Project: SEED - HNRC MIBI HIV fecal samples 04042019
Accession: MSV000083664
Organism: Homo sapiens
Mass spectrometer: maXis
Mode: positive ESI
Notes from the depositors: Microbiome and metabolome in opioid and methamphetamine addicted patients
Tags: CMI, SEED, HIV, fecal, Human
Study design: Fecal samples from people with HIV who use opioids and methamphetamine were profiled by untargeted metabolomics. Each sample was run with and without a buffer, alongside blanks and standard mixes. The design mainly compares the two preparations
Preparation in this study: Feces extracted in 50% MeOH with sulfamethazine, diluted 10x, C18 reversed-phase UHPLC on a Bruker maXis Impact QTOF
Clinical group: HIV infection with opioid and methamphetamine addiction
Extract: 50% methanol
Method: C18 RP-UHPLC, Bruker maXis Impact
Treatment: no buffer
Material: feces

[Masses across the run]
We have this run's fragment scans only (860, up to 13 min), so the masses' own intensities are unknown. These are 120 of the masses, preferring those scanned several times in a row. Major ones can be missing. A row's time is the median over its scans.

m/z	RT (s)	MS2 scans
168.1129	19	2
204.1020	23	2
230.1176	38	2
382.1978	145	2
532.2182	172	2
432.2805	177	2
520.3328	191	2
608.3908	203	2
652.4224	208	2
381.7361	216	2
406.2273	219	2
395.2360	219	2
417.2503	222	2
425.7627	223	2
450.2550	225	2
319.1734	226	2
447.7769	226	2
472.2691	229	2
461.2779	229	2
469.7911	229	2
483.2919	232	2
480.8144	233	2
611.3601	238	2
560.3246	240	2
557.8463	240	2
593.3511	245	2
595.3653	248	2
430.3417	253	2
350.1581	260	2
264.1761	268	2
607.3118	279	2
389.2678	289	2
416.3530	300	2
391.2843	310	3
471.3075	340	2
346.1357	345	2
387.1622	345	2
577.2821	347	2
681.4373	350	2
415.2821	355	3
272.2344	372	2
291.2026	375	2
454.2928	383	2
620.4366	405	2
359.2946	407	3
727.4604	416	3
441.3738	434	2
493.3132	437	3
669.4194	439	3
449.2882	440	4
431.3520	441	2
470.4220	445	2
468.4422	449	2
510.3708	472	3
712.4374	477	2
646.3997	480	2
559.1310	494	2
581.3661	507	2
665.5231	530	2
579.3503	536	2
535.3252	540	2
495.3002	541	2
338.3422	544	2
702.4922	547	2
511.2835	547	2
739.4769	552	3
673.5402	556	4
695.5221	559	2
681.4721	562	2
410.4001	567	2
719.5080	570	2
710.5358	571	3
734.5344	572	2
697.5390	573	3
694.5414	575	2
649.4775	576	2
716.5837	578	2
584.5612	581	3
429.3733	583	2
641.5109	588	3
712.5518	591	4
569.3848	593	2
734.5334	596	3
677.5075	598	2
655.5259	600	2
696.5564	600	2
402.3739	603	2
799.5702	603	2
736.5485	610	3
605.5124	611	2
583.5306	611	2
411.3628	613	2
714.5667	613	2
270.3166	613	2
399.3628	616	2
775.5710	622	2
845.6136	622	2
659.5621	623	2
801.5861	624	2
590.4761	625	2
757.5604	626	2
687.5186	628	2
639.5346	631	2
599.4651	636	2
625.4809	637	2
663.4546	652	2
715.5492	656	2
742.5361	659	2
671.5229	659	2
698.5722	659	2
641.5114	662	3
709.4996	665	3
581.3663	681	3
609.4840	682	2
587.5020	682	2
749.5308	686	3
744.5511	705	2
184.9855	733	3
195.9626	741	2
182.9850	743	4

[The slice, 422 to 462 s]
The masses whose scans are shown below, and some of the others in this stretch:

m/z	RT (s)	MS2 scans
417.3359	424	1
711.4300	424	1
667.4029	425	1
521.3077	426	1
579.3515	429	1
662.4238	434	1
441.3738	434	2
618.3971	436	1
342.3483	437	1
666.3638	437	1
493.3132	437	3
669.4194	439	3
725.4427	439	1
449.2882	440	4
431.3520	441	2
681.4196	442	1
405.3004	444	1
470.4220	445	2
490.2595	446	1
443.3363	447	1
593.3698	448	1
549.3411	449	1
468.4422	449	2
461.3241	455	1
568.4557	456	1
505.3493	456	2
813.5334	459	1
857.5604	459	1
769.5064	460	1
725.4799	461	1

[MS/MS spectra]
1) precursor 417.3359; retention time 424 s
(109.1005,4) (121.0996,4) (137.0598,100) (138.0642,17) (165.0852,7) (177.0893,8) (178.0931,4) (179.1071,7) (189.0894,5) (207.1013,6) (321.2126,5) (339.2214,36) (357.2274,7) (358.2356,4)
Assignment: Ion C27H45O3+, likely [M+H]+ of C27H44O3; structure open. Estimated probability 0.73.
Possible structures for C27H44O3 [M+H]+ (probability): CCCCCCCCC=CCCCCCCCC(=O)CCc1ccc(O)c(OC)c1 (in silico): 19% | not listed: 81%

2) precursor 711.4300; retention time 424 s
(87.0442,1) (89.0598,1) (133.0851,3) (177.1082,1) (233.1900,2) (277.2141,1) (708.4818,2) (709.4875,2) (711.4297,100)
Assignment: Tentative composition C36H64NaO12+. This ion alone may not settle the call. Estimated probability 0.62.

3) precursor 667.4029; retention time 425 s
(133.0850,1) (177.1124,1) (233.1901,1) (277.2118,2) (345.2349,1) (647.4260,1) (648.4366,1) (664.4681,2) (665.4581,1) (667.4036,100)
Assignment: The ion is C34H60NaO11+. This ion alone may not settle the call.

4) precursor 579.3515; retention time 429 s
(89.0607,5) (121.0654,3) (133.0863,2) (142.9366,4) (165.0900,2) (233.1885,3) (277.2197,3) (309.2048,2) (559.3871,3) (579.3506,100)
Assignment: The ion is C30H52NaO9+. This ion alone may not settle the call.

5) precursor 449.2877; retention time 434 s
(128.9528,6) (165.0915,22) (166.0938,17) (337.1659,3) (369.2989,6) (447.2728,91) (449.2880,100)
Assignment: Tentative composition C24H42NaO6+. This ion alone may not settle the call.

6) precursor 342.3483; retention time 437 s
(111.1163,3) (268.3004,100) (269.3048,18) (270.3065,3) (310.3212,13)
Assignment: Mass differences fit CH4O to 310.3212. Formula candidates: C20H44N3O+ 0.28. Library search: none.

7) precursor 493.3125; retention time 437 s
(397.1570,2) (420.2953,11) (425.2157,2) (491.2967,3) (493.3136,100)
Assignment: Tentative composition C26H46NaO7+. A better scan would help confirm this.

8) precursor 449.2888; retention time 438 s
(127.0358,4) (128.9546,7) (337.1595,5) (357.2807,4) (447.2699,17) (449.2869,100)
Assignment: Tentative composition C24H42NaO6+. This ion alone may not settle the call.

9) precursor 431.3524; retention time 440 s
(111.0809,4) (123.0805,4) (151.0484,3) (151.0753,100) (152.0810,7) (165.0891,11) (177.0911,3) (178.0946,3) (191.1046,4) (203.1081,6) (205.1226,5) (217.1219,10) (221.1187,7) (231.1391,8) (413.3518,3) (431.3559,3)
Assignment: Ion C28H47O3+, likely [M+H]+ of C28H46O3; structure open. Estimated probability 0.79. Class: Prenol lipids. A better scan would help confirm this.
Possible structures for C28H46O3 [M+H]+ (probability): Cc1c(O)cc2c(c1C)OC(C)(C(=O)CCC(C)CCCC(C)CCCC(C)C)CC2 (in silico): 7% | Cc1c(O)cc2c(c1C)OC(C)(CCCC(C)CCCC(C)CCCC(C)C)CC2=O: 4% | not listed: 89%

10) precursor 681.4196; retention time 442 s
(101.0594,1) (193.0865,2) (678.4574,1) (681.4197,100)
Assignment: Ion C35H62NaO11+, likely [M+Na]+ of C35H62O11; structure open. This ion alone may not settle the call. Estimated probability 0.90.

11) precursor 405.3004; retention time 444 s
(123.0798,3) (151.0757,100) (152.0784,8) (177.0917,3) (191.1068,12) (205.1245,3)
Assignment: Likely 11'-Carboxy-gamma-chromanol, Cc1c(O)cc2c(c1C)OC(C)(CCCC(C)CCCC(C)CCC(=O)O)CC2 or a close isomer (C25H40O4, [M+H]+). Estimated probability 0.71. Class: Prenol lipids.

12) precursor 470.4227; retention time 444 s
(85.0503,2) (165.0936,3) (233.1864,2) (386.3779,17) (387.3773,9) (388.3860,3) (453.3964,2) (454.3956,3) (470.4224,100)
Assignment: Mass differences fit NH3 to 453.3964. Tentative composition C28H56NO4+. A better scan would help confirm this.

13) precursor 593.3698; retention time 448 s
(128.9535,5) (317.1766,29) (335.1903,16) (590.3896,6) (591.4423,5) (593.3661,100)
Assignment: Tentative composition C31H54NaO9+. This ion alone may not settle the call.

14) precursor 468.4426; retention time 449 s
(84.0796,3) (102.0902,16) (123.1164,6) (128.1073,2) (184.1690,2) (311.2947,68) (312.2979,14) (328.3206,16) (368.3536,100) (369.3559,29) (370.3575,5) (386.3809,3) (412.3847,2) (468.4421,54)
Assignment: [M+H]+ of C29H57NO3; a weak lead is CCCCCCCCCCCCCCCCCC(=O)OCCN1C(C)(C)CC(O)CC1(C)C or something close to it. Estimated probability 0.63. Class: Fatty Acyls.

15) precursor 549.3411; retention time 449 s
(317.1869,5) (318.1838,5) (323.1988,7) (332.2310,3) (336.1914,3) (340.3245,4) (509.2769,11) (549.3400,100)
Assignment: Tentative composition C29H50NaO8+. This ion alone may not settle the call.

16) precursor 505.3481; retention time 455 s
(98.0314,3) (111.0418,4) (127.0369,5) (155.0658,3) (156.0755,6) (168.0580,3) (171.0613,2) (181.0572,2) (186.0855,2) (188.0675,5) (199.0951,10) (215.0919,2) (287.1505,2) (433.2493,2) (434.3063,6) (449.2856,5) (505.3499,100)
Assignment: Mass differences fit C4H8 to 449.2856. Tentative composition C28H50NaO6+. Estimated probability 0.74.

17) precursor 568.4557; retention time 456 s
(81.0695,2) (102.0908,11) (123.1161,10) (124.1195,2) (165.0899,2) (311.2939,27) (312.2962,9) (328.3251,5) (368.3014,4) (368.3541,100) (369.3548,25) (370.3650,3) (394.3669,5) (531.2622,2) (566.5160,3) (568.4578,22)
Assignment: Ion C33H62NO6+, likely [M+H]+ of C33H61NO6; structure open. Estimated probability 0.85.
Possible structures for C33H61NO6 [M+H]+ (probability): CCCCCCCCCCCCCCCCCC(=O)OCCN1C(C)(C)CC(OC(=O)CCC(=O)O)CC1(C)C (in silico): 21% | not listed: 79%

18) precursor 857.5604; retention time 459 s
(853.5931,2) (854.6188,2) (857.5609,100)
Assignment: Tentative composition C44H82NaO14+. This ion alone may not settle the call.

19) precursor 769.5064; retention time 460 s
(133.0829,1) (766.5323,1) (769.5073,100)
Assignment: Tentative composition C40H74NaO12+. This ion alone may not settle the call.

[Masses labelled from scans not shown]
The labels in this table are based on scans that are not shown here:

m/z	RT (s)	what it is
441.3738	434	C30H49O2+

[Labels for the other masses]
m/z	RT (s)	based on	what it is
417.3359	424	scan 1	probably C27H44O3 [M+H]+
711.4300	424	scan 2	tentatively C36H64NaO12+
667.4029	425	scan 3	probably C34H60NaO11+
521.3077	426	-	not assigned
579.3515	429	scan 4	probably C30H52NaO9+
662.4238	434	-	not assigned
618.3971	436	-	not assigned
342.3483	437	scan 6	not assigned
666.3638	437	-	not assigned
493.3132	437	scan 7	tentatively C26H46NaO7+
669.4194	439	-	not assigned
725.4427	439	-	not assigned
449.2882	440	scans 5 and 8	tentatively C24H42NaO6+
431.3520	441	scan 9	probably C28H46O3 [M+H]+
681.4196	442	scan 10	probably C35H62O11 [M+Na]+
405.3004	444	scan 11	likely 11'-Carboxy-gamma-chromanol or an isomer, C25H40O4 [M+H]+
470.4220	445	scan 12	tentatively C28H56NO4+
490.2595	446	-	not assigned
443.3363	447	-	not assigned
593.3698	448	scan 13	tentatively C31H54NaO9+
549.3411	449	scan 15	tentatively C29H50NaO8+
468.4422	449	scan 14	tentatively CCCCCCCCCCCCCCCCCC(=O)OCCN1C(C)(C)CC(O)CC1(C)C or an isomer, C29H57NO3 [M+H]+, usually a lab contaminant
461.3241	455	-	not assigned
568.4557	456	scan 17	probably C33H61NO6 [M+H]+
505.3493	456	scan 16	tentatively C28H50NaO6+
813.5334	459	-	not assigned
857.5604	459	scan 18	tentatively C44H82NaO14+
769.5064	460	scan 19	tentatively C40H74NaO12+
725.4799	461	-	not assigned